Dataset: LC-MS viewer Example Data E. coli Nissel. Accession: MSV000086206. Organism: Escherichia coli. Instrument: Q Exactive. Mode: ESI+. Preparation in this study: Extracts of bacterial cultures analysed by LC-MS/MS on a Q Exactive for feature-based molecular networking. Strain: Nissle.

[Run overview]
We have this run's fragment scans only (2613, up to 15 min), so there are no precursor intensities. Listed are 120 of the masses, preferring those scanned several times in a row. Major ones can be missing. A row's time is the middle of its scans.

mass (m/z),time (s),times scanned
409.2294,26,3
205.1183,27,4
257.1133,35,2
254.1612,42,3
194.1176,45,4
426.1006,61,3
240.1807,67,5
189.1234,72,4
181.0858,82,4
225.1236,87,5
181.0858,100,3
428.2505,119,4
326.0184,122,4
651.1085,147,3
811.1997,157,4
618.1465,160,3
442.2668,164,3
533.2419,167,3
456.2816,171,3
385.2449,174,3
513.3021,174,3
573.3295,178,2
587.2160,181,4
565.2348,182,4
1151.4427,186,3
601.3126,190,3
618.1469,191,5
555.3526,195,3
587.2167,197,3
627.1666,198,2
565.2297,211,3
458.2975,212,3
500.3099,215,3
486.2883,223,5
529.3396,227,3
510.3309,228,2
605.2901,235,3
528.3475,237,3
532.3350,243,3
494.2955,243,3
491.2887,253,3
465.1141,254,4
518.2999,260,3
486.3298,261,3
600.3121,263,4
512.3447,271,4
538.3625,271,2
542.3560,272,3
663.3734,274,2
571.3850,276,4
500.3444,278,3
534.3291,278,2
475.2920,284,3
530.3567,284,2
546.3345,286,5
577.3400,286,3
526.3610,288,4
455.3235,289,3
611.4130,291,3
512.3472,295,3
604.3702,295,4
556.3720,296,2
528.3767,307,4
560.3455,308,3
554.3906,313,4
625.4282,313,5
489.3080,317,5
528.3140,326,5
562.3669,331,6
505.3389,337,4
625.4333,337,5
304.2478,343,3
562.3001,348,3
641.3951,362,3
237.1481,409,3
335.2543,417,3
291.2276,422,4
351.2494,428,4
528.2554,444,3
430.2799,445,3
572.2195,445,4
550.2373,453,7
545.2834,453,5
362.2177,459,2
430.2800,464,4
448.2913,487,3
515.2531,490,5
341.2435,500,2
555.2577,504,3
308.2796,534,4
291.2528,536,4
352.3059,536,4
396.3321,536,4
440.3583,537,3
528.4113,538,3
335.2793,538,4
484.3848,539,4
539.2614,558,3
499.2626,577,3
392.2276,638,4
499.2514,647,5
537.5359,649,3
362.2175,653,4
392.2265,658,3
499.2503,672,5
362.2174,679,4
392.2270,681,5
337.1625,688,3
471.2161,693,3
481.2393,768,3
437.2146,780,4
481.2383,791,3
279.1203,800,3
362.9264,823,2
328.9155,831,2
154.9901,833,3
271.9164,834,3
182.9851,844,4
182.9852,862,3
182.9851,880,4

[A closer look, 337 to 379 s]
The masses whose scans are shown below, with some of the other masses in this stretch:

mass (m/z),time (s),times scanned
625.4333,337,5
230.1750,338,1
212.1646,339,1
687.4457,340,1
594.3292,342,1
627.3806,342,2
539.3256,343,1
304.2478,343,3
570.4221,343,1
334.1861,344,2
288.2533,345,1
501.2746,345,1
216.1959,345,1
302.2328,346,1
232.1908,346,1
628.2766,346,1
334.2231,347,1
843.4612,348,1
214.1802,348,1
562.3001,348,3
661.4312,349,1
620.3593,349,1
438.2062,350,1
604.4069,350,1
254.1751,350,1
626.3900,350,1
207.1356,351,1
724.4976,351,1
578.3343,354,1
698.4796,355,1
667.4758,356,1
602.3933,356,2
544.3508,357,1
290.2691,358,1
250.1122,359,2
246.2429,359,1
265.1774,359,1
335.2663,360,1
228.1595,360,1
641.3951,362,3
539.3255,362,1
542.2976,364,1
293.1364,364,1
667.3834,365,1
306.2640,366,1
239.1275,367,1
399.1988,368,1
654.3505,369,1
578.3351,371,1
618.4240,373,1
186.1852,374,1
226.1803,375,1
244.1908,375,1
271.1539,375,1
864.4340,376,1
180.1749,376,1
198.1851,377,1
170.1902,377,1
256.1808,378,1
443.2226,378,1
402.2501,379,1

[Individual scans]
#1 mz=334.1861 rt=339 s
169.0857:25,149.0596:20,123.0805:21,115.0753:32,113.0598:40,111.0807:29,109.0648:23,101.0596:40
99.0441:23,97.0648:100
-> Ion C15H28NO7+, likely [M+NH4]+ of C15H24O7; structure open. Confidence 0.92.
Peak formulas, by exact mass:
  97.0648 C6H9O+
  99.0441 C5H7O2+
  101.0596 C5H9O2+
  109.0648 C7H9O+
  111.0807 C7H11O+
  113.0598 C6H9O2+
  115.0753 C6H11O2+
  123.0805 C8H11O+
  149.0596 C9H9O2+
  169.0857 C9H13O3+

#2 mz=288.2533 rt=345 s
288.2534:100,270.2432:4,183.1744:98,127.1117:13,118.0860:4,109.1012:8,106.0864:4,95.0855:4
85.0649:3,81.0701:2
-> Ion formula C16H34NO3+; adduct and structure open. Confidence 1.00.
Peak formulas, by exact mass:
  95.0855 C7H11+
  106.0864 C4H12NO2+
  109.1012 C8H13+
  127.1117 C8H15O+
  183.1744 C12H23O+
  270.2432 C16H32NO2+ (loss of H2O)
  288.2534 C16H34NO3+ precursor

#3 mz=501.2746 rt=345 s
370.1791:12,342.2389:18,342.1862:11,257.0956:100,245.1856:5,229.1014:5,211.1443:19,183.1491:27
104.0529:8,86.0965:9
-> By mass alone: 86.0965 C5H12N+. Candidate ion formulas, none certain: C23H41N4O6S+ 0.12. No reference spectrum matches.

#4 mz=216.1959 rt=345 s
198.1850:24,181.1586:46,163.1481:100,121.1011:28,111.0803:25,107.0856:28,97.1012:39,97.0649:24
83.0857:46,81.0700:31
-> Ion formula C12H26NO2+; adduct and structure open. Confidence 1.00.
Peak formulas, by exact mass:
  81.0700 C6H9+
  83.0857 C6H11+
  97.0649 C6H9O+
  97.1012 C7H13+
  107.0856 C8H11+
  111.0803 C7H11O+
  121.1011 C9H13+
  163.1481 C12H19+ (loss of 2 H2O + NH3)
  181.1586 C12H21O+ (loss of H2O + NH3)
  198.1850 C12H24NO+ (loss of H2O)

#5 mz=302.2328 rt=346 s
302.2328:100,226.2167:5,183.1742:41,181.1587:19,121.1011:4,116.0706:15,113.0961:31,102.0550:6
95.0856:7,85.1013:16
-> Ion C16H32NO4+, likely [M+H]+ of C16H31NO4; structure open. Confidence 0.84.
Peak formulas, by exact mass:
  85.1013 C6H13+
  95.0856 C7H11+
  102.0550 C4H8NO2+
  113.0961 C7H13O+
  116.0706 C5H10NO2+
  121.1011 C9H13+
  181.1587 C12H21O+
  183.1742 C12H23O+
  226.2167 C14H28NO+ (loss of C2H4O3)
  302.2328 C16H32NO4+ precursor

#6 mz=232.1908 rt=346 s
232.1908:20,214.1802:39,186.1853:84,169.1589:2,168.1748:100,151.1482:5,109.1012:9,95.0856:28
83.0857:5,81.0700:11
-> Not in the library, but it fragments like 2-amino-3-hydroxynonanoic acid (CCCCCCC(O)C(N)C(=O)O) offset by +42.0470 = +C3H6. Likely C12H25NO3, observed as [M+H]+. The formula is firmer than the structure.
Peak formulas, by exact mass:
  81.0700 C6H9+
  83.0857 C6H11+
  95.0856 C7H11+
  109.1012 C8H13+
  151.1482 C11H19+
  168.1748 C11H22N+ (loss of CH2O2 + H2O)
  169.1589 C11H21O+ (loss of CH5NO2)
  186.1853 C11H24NO+ (loss of CH2O2)
  214.1802 C12H24NO2+ (loss of H2O)
  232.1908 C12H26NO3+ precursor

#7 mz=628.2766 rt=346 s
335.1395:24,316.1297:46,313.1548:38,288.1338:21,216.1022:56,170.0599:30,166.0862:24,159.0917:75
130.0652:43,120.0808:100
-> Ion C34H38N5O7+, likely [M+H]+ of C34H37N5O7; structure open. Confidence 1.00.
Peak formulas, by exact mass:
  120.0808 C8H10N+
  130.0652 C9H8N+
  159.0917 C10H11N2+
  166.0862 C9H12NO2+
  170.0599 C11H8NO+
  216.1022 C13H14NO2+
  288.1338 C15H18N3O3+
  313.1548 C18H21N2O3+
  316.1297 C16H18N3O4+
  335.1395 C20H19N2O3+

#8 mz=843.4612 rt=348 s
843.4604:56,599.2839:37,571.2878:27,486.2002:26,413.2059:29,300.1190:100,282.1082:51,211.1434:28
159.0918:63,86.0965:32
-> Ion C41H63N8O11+, likely [M+H]+ of C41H62N8O11; structure open. Confidence 0.78.
Peak formulas, by exact mass:
  86.0965 C5H12N+
  159.0918 C10H11N2+
  211.1434 C11H19N2O2+
  282.1082 C12H16N3O5+
  300.1190 C12H18N3O6+
  486.2002 C25H30N2O8+•
  843.4604 C41H63N8O11+ precursor

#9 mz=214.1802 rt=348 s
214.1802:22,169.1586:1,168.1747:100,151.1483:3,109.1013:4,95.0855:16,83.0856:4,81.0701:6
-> Elutes with scan 6, and together they fit one molecule, C12H25NO3, as [M+H]+ there and [M+H-H2O]+ here. The ion is then C12H24NO2+.
Peak formulas, by exact mass:
  81.0701 C6H9+
  95.0855 C7H11+
  109.1013 C8H13+
  168.1747 C11H22N+ (loss of CH2O2)
  214.1802 C12H24NO2+ precursor

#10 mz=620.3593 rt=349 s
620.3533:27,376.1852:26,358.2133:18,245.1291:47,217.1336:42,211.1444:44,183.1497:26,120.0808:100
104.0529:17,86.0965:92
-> Best ion formula, uncertain: C30H50N7O5S+. Confidence 0.58.
Peak formulas, by exact mass:
  86.0965 C5H12N+
  104.0529 C4H10NS+
  120.0808 C8H10N+
  183.1497 C10H19N2O+
  211.1444 C11H19N2O2+
  217.1336 C13H17N2O+
  245.1291 C14H17N2O2+
  358.2133 C20H28N3O3+
  376.1852 C17H24N6O4+•
  620.3533 C30H50N7O5S+ precursor

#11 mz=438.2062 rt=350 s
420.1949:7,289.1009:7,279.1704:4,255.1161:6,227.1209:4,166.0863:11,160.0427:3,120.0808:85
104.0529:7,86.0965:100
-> Neutral formula C21H31N3O5S ([M+H]+); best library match 2-[(2R)-2-[(2R)-2-formamido-4-(methylsulfanyl)butanamido]-4-methylpentanamido]-3-phenylpropanoic acid, SMILES CSCCC(NC=O)C(=O)NC(CC(C)C)C(=O)NC(Cc1ccccc1)C(=O)O. A positional isomer or stereoisomer could give the same spectrum. Class: Organic Polymers > Polypeptides.
Peak formulas, by exact mass:
  86.0965 C5H12N+
  104.0529 C4H10NS+
  120.0808 C8H10N+
  160.0427 C6H10NO2S+
  166.0863 C9H12NO2+
  227.1209 C11H19N2OS+
  279.1704 C15H23N2O3+
  420.1949 C21H30N3O4S+ (loss of H2O)

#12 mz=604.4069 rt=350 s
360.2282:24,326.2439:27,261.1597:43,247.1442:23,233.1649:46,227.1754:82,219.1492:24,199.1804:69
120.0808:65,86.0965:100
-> [M+H]+ of C32H53N5O6; a weak lead is CC(C)CC(N)C(=O)NC(CC(C)C)C(=O)NC(C(=O)NC(CC(C)C)C(=O)NC(Cc1ccccc1)C(=O)O)C(C)C or something close to it. Confidence 0.52. Class: Polypeptides.
Peak formulas, by exact mass:
  86.0965 C5H12N+
  120.0808 C8H10N+
  199.1804 C11H23N2O+
  219.1492 C13H19N2O+
  227.1754 C12H23N2O2+
  233.1649 C14H21N2O+
  247.1442 C14H19N2O2+
  261.1597 C15H21N2O2+
  326.2439 C17H32N3O3+
  360.2282 C20H30N3O3+

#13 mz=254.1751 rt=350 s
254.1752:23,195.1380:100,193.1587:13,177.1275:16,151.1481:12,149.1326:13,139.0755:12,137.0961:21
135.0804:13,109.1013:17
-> Ion formula C14H24NO3+; adduct and structure open. Confidence 0.96.
Peak formulas, by exact mass:
  109.1013 C8H13+
  135.0804 C9H11O+
  137.0961 C9H13O+
  139.0755 C8H11O2+
  149.1326 C11H17+
  151.1481 C11H19+
  177.1275 C12H17O+ (loss of C2H7NO2)
  193.1587 C13H21O+ (loss of CH3NO2)
  195.1380 C12H19O2+ (loss of C2H5NO)
  254.1752 C14H24NO3+ precursor

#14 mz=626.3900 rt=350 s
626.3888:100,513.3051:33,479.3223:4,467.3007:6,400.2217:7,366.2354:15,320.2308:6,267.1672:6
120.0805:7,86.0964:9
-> Comes out with scan 12, and the two masses fit one molecule, C32H53N5O6, as [M+H]+ there and [M+Na]+ here. [M+Na]+ of C32H53N5O6; a weak lead is CC(C)CC(N)C(=O)NC(CC(C)C)C(=O)NC(C(=O)NC(CC(C)C)C(=O)NC(Cc1ccccc1)C(=O)O)C(C)C or something close to it. Another ion of the same compound would help confirm this. Confidence 0.51.
Peak formulas, by exact mass:
  86.0964 C5H12N+
  120.0805 C8H10N+
  320.2308 C16H31N3NaO2+
  400.2217 C20H31N3NaO4+
  479.3223 C25H43N4O5+
  513.3051 C26H42N4NaO5+
  626.3888 C32H53N5NaO6+ precursor

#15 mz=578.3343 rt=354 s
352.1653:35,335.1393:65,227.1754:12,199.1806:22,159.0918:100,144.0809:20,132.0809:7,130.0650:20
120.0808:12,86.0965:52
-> Ion C32H44N5O5+, likely [M+H]+ of C32H43N5O5; structure open. Confidence 1.00. Class: Polypeptides.
Peak formulas, by exact mass:
  86.0965 C5H12N+
  120.0808 C8H10N+
  130.0650 C9H8N+
  132.0809 C9H10N+
  144.0809 C10H10N+
  159.0918 C10H11N2+
  199.1806 C11H23N2O+
  227.1754 C12H23N2O2+
  335.1393 C20H19N2O3+
  352.1653 C20H22N3O3+

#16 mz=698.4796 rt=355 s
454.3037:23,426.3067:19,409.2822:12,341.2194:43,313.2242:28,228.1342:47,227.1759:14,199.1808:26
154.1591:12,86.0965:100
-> By mass alone: 154.1591 C10H20N+, 86.0965 C5H12N+. Commonly read as 86.0965 (leucine or isoleucine immonium), though other structures fit. No confident formula. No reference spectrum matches.

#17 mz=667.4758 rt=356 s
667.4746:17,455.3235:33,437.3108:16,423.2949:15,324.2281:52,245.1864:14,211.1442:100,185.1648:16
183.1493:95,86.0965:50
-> Ion C34H63N6O7+, likely [M+H]+ of C34H62N6O7; structure open. Confidence 0.99.
Peak formulas, by exact mass:
  86.0965 C5H12N+
  183.1493 C10H19N2O+
  185.1648 C10H21N2O+
  211.1442 C11H19N2O2+
  245.1864 C12H25N2O3+
  324.2281 C17H30N3O3+
  455.3235 C23H43N4O5+
  667.4746 C34H63N6O7+ precursor

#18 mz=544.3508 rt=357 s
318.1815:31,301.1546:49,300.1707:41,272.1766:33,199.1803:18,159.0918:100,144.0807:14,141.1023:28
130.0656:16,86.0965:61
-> Ion C29H46N5O5+, likely [M+H]+ of C29H45N5O5; structure open. Confidence 0.98. Class: Polypeptides.
Peak formulas, by exact mass:
  86.0965 C5H12N+
  130.0656 C9H8N+
  141.1023 C7H13N2O+
  144.0807 C10H10N+
  159.0918 C10H11N2+
  199.1803 C11H23N2O+
  272.1766 C16H22N3O+
  300.1707 C17H22N3O2+
  301.1546 C17H21N2O3+
  318.1815 C17H24N3O3+

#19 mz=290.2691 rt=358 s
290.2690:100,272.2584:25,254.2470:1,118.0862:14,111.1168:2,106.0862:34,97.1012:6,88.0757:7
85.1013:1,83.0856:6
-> Ion C16H36NO3+, likely [M+H]+ of C16H35NO3; structure open. Confidence 0.97. Class: Organonitrogen compounds.
Peak formulas, by exact mass:
  83.0856 C6H11+
  88.0757 C4H10NO+
  97.1012 C7H13+
  106.0862 C4H12NO2+
  111.1168 C8H15+
  118.0862 C5H12NO2+
  272.2584 C16H34NO2+ (loss of H2O)
  290.2690 C16H36NO3+ precursor

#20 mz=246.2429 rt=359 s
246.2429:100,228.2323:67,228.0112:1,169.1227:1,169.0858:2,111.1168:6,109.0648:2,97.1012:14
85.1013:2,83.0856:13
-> Ion C14H32NO2+, likely [M+H]+ of C14H31NO2; structure open. Confidence 0.96.
Chance of each structure for C14H31NO2 [M+H]+:
  14-hydroxytetradecyl(oxido)azanium, [O-][NH2+]CCCCCCCCCCCCCCO 0.21
  12-(2-hydroxyethylamino)dodecan-1-ol, OCCCCCCCCCCCCNCCO 0.06
  none of these 0.73
Peak formulas, by exact mass:
  83.0856 C6H11+
  97.1012 C7H13+
  111.1168 C8H15+
  228.2323 C14H30NO+ (loss of H2O)
  246.2429 C14H32NO2+ precursor

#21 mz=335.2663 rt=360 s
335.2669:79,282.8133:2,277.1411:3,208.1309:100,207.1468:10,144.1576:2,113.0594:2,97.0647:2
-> Best ion formula, uncertain: C18H36N2NaO2+. Another ion of the same compound would help confirm this. Confidence 0.69.
Peak formulas, by exact mass:
  207.1468 C10H20N2NaO+
  208.1309 C10H19NNaO2+
  335.2669 C18H36N2NaO2+ precursor

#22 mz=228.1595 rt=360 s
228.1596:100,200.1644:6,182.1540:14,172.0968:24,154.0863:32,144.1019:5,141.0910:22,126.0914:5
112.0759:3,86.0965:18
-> Ion formula C12H22NO3+; adduct and structure open. Confidence 0.99.
Peak formulas, by exact mass:
  86.0965 C5H12N+
  112.0759 C6H10NO+
  126.0914 C7H12NO+
  141.0910 C8H13O2+ (loss of C4H9NO)
  144.1019 C7H14NO2+ (loss of C5H8O)
  154.0863 C8H12NO2+ (loss of C4H10O)
  172.0968 C8H14NO3+ (loss of C4H8)
  182.1540 C11H20NO+ (loss of CH2O2)
  200.1644 C11H22NO2+ (loss of CO)
  228.1596 C12H22NO3+ precursor

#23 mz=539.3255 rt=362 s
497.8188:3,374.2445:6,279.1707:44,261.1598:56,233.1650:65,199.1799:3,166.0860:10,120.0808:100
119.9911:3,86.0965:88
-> Ion C30H43N4O5+, likely [M+H]+ of C30H42N4O5; structure open. Confidence 0.99. Class: Polypeptides.
Peak formulas, by exact mass:
  86.0965 C5H12N+
  120.0808 C8H10N+
  166.0860 C9H12NO2+
  233.1650 C14H21N2O+
  261.1598 C15H21N2O2+
  279.1707 C15H23N2O3+
  374.2445 C21H32N3O3+

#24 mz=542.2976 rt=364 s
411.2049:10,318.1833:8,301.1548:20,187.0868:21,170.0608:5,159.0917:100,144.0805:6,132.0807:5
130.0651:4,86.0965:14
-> Ion C28H40N5O6+, likely [M+H]+ of C28H39N5O6; structure open. Confidence 0.77.
Peak formulas, by exact mass:
  86.0965 C5H12N+
  130.0651 C9H8N+
  132.0807 C9H10N+
  144.0805 C10H10N+
  159.0917 C10H11N2+
  170.0608 C11H8NO+
  187.0868 C11H11N2O+
  301.1548 C17H21N2O3+

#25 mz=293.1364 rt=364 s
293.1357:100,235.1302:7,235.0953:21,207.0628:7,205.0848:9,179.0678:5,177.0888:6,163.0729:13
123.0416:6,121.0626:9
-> Ion C14H22NaO5+, likely [M+Na]+ of C14H22O5; structure open. Confidence 0.86.
Peak formulas, by exact mass:
  121.0626 C6H10NaO+
  123.0416 C5H8NaO2+
  163.0729 C8H12NaO2+
  177.0888 C9H14NaO2+
  179.0678 C8H12NaO3+
  207.0628 C9H12NaO4+ (loss of C5H10O)
  235.1302 C12H20NaO3+ (loss of C2H2O2)
  293.1357 C14H22NaO5+ precursor

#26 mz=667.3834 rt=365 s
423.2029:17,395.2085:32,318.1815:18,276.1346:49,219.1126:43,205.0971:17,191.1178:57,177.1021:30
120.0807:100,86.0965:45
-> Ion C35H51N6O7+, likely [M+H]+ of C35H50N6O7; structure open. Confidence 0.95.
Peak formulas, by exact mass:
  86.0965 C5H12N+
  120.0807 C8H10N+
  177.1021 C10H13N2O+
  191.1178 C11H15N2O+
  205.0971 C11H13N2O2+
  219.1126 C12H15N2O2+
  276.1346 C14H18N3O3+
  318.1815 C17H24N3O3+
  395.2085 C22H27N4O3+
  423.2029 C23H27N4O4+

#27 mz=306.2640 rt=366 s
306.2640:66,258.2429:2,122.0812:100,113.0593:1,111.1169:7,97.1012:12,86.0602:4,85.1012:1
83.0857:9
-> Best ion formula, uncertain: C16H36NO4+. Confidence 0.80.
Peak formulas, by exact mass:
  83.0857 C6H11+
  86.0602 C4H8NO+
  97.1012 C7H13+
  111.1169 C8H15+
  122.0812 C4H12NO3+
  306.2640 C16H36NO4+ precursor

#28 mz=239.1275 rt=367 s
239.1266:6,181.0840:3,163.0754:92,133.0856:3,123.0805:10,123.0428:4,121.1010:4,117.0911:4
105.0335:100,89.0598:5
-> Ion C13H19O4+, likely [M+H]+ of C13H18O4; structure open. Confidence 0.97. Class: Benzene and substituted derivatives.
Peak formulas, by exact mass:
  89.0598 C4H9O2+
  105.0335 C7H5O+
  123.0805 C8H11O+
  163.0754 C10H11O2+ (loss of C3H8O2)
  239.1266 C13H19O4+ precursor

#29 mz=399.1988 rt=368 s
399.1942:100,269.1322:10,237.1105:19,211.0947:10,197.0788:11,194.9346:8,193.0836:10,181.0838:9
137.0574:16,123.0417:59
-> No confident formula. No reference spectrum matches.

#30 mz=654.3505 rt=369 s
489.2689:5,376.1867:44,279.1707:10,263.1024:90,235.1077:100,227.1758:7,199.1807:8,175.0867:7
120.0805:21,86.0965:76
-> By mass alone: 120.0805 C8H10N+, 86.0965 C5H12N+. Commonly read as 120.0805 (phenylalanine immonium), 86.0965 (leucine or isoleucine immonium), though other structures fit. No confident formula. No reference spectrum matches.

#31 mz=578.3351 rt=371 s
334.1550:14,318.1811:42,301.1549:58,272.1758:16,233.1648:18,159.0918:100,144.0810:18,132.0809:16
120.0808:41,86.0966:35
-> By mass alone: 159.0918 C10H11N2+, 144.0810 C10H10N+, 132.0809 C9H10N+, 120.0808 C8H10N+, 86.0966 C5H12N+. Commonly read as 159.0918 (tryptophan immonium), 120.0808 (phenylalanine immonium), 86.0966 (leucine or isoleucine immonium), though other structures fit. No confident formula. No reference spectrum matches.

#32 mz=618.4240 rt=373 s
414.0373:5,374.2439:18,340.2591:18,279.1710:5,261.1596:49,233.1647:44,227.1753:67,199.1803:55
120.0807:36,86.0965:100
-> [M+H]+ of C33H55N5O6; a weak lead is CC(C)CC(N)C(=O)NC(Cc1ccccc1)C(=O)NC(CC(C)C)C(=O)NC(CC(C)C)C(=O)NC(CC(C)C)C(=O)O or something close to it. Confidence 0.51.
Peak formulas, by exact mass:
  86.0965 C5H12N+
  120.0807 C8H10N+
  199.1803 C11H23N2O+
  227.1753 C12H23N2O2+
  233.1647 C14H21N2O+
  261.1596 C15H21N2O2+
  279.1710 C15H23N2O3+
  340.2591 C18H34N3O3+
  374.2439 C21H32N3O3+

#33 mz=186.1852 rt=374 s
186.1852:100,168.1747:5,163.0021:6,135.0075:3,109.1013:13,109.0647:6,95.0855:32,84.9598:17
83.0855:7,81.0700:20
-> Best ion formula, uncertain: C11H24NO+. The call may need more than this one scan. Confidence 0.83.
Chance of each structure for C11H23NO [M+H]+:
  11-aminoundecan-2-one, CC(=O)CCCCCCCCCN 0.13
  none of these 0.87
Peak formulas, by exact mass:
  81.0700 C6H9+
  83.0855 C6H11+
  95.0855 C7H11+
  109.1013 C8H13+
  168.1747 C11H22N+ (loss of H2O)
  186.1852 C11H24NO+ precursor

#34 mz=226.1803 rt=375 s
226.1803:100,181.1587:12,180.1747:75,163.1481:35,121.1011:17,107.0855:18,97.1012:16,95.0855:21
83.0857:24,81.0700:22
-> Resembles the [M+H-H2O]+ spectrum of Brassylic acid (O=C(O)CCCCCCCCCCCC(=O)O, m/z 227.1642); the precursor differs by +HN -O. Ion formula C13H24NO2+. Suggests O replaced by NH (such as acid to amide). Treat the relationship as a lead only.
Peak formulas, by exact mass:
  81.0700 C6H9+
  83.0857 C6H11+
  95.0855 C7H11+
  97.1012 C7H13+
  107.0855 C8H11+
  121.1011 C9H13+
  163.1481 C12H19+ (loss of CH5NO2)
  180.1747 C12H22N+ (loss of CH2O2)
  181.1587 C12H21O+ (loss of CH3NO)
  226.1803 C13H24NO2+ precursor

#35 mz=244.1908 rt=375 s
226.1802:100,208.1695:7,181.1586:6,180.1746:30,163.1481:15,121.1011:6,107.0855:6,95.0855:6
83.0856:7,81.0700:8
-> Ion C13H26NO3+, likely [M+H]+ of C13H25NO3; structure open. Confidence 0.99. Class: Fatty Acyls.
Chance of each structure for C13H25NO3 [M+H]+:
  13-amino-13-oxotridecanoic acid, NC(=O)CCCCCCCCCCCC(=O)O (in silico) 0.21
  none of these 0.79
Peak formulas, by exact mass:
  81.0700 C6H9+
  83.0856 C6H11+
  95.0855 C7H11+
  107.0855 C8H11+
  121.1011 C9H13+
  163.1481 C12H19+
  180.1746 C12H22N+ (loss of CH2O2 + H2O)
  181.1586 C12H21O+ (loss of CH5NO2)
  208.1695 C13H22NO+ (loss of 2 H2O)
  226.1802 C13H24NO2+ (loss of H2O)

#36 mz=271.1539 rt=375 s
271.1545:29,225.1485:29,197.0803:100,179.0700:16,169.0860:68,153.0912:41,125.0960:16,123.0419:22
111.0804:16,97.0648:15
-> Ion C14H23O5+, likely [M+H]+ of C14H22O5; structure open. Confidence 0.83.
Peak formulas, by exact mass:
  97.0648 C6H9O+
  111.0804 C7H11O+
  125.0960 C8H13O+
  153.0912 C9H13O2+
  169.0860 C9H13O3+
  197.0803 C10H13O4+ (loss of C4H10O)
  225.1485 C13H21O3+ (loss of CH2O2)
  271.1545 C14H23O5+ precursor

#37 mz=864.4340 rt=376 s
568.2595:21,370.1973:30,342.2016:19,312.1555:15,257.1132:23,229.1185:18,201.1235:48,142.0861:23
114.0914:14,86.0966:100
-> Ion C40H62N7O14+, likely [M+H]+ of C40H61N7O14; structure open. Confidence 0.79. Class: Carboxylic acids and derivatives.
Peak formulas, by exact mass:
  86.0966 C5H12N+
  114.0914 C6H12NO+
  142.0861 C7H12NO2+
  201.1235 C9H17N2O3+
  229.1185 C10H17N2O4+
  257.1132 C11H17N2O5+
  312.1555 C14H22N3O5+
  342.2016 C16H28N3O5+
  370.1973 C17H28N3O6+
  568.2595 C24H42NO14+

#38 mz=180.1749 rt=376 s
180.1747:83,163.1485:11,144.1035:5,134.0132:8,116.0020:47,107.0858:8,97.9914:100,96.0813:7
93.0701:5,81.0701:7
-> Ion formula C12H22N+; adduct and structure open. May be an in-source fragment. Much of the strong signal is not assigned to this ion.

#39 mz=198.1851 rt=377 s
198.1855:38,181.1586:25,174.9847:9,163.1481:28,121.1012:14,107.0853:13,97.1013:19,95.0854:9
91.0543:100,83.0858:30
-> Ion formula C12H24NO+; adduct and structure open. Confidence 0.99.
Peak formulas, by exact mass:
  83.0858 C6H11+
  91.0543 C7H7+
  95.0854 C7H11+
  97.1013 C7H13+
  107.0853 C8H11+
  121.1012 C9H13+
  163.1481 C12H19+ (loss of H2O + NH3)
  181.1586 C12H21O+ (loss of NH3)
  198.1855 C12H24NO+ precursor

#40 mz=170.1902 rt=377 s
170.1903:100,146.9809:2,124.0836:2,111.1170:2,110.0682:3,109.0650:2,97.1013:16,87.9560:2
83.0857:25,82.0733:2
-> Ion formula C11H24N+; adduct and structure open. Confidence 1.00.
Peak formulas, by exact mass:
  83.0857 C6H11+ (loss of C5H13N)
  97.1013 C7H13+ (loss of C4H11N)
  111.1170 C8H15+ (loss of C3H9N)
  170.1903 C11H24N+ precursor

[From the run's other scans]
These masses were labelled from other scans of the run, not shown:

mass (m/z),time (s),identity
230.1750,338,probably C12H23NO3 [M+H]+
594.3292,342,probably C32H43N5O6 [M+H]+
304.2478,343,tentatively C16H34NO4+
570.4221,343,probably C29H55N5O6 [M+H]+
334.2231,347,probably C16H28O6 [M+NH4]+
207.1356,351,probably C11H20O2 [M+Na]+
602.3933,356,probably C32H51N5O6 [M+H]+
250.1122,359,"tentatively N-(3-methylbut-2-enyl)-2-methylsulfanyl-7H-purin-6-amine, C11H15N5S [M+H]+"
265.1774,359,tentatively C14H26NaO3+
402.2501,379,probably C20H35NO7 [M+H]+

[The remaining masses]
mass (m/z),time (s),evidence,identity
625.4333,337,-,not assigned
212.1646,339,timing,probably [M+H-H2O]+ of the molecule that gives 230.1750 (C12H23NO3)
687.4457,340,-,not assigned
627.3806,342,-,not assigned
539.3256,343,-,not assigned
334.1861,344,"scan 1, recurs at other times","probably C15H24O7 [M+NH4]+ (perhaps background, or a peak's tail)"
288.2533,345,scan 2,C16H34NO3+
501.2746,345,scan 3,not assigned
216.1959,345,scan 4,C12H26NO2+
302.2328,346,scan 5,probably C16H31NO4 [M+H]+
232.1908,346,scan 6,probably C12H25NO3 [M+H]+
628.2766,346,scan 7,probably C34H37N5O7 [M+H]+
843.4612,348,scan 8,probably C41H62N8O11 [M+H]+
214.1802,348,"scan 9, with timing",probably [M+H-H2O]+ of the molecule that gives 232.1908 (C12H25NO3)
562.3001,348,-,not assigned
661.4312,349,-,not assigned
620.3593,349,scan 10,tentatively C30H50N7O5S+
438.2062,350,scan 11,"putatively 2-[(2R)-2-[(2R)-2-formamido-4-(methylsulfanyl)butanamido]-4-methylpentanamido]-3-phenylpropanoic acid or an isomer, C21H31N3O5S [M+H]+"
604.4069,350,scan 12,"tentatively CC(C)CC(N)C(=O)NC(CC(C)C)C(=O)NC(C(=O)NC(CC(C)C)C(=O)NC(Cc1ccccc1)C(=O)O)C(C)C or an isomer, C32H53N5O6 [M+H]+"
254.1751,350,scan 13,C14H24NO3+
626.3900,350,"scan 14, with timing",probably [M+Na]+ of the molecule that gives 604.4069 (C32H53N5O6)
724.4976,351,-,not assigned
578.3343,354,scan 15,probably C32H43N5O5 [M+H]+
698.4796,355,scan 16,not assigned
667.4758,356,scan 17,probably C34H62N6O7 [M+H]+
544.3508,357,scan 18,probably C29H45N5O5 [M+H]+
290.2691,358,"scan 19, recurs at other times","probably C16H35NO3 [M+H]+ (perhaps background, or a peak's tail)"
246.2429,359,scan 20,probably C14H31NO2 [M+H]+
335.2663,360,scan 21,tentatively C18H36N2NaO2+
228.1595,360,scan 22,C12H22NO3+
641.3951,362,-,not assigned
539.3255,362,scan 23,probably C30H42N4O5 [M+H]+
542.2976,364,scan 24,probably C28H39N5O6 [M+H]+
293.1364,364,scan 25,probably C14H22O5 [M+Na]+
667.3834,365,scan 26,probably C35H50N6O7 [M+H]+
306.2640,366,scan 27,tentatively C16H36NO4+
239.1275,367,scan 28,probably C13H18O4 [M+H]+
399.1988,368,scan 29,not assigned
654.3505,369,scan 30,not assigned
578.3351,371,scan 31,not assigned
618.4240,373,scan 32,"tentatively CC(C)CC(N)C(=O)NC(Cc1ccccc1)C(=O)NC(CC(C)C)C(=O)NC(CC(C)C)C(=O)NC(CC(C)C)C(=O)O or an isomer, C33H55N5O6 [M+H]+"
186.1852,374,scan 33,tentatively C11H24NO+
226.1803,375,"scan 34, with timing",probably [M+H-H2O]+ of the molecule that gives 244.1908 (C13H25NO3)
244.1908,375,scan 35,probably C13H25NO3 [M+H]+
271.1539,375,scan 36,probably C14H22O5 [M+H]+
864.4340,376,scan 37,probably C40H61N7O14 [M+H]+
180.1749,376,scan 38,probably C12H22N+ (the spectrum may be mixed)
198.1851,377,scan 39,C12H24NO+
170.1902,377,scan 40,C11H24N+
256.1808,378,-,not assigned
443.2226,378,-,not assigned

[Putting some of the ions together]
- At 338 s, 2 masses probably come from one molecule, C12H23NO3: 230.1750 [M+H]+ and 212.1646 [M+H-H2O]+.
- At 346 s, 2 masses probably come from one molecule, C12H25NO3: 232.1908 [M+H]+ and 214.1802 [M+H-H2O]+.
- At 350 s, 2 masses probably come from one molecule, tentatively CC(C)CC(N)C(=O)NC(CC(C)C)C(=O)NC(C(=O)NC(CC(C)C)C(=O)NC(Cc1ccccc1)C(=O)O)C(C)C or an isomer (C32H53N5O6): 604.4069 [M+H]+ and 626.3900 [M+Na]+.
- At 375 s, 2 masses probably come from one molecule, C13H25NO3: 244.1908 [M+H]+ and 226.1803 [M+H-H2O]+.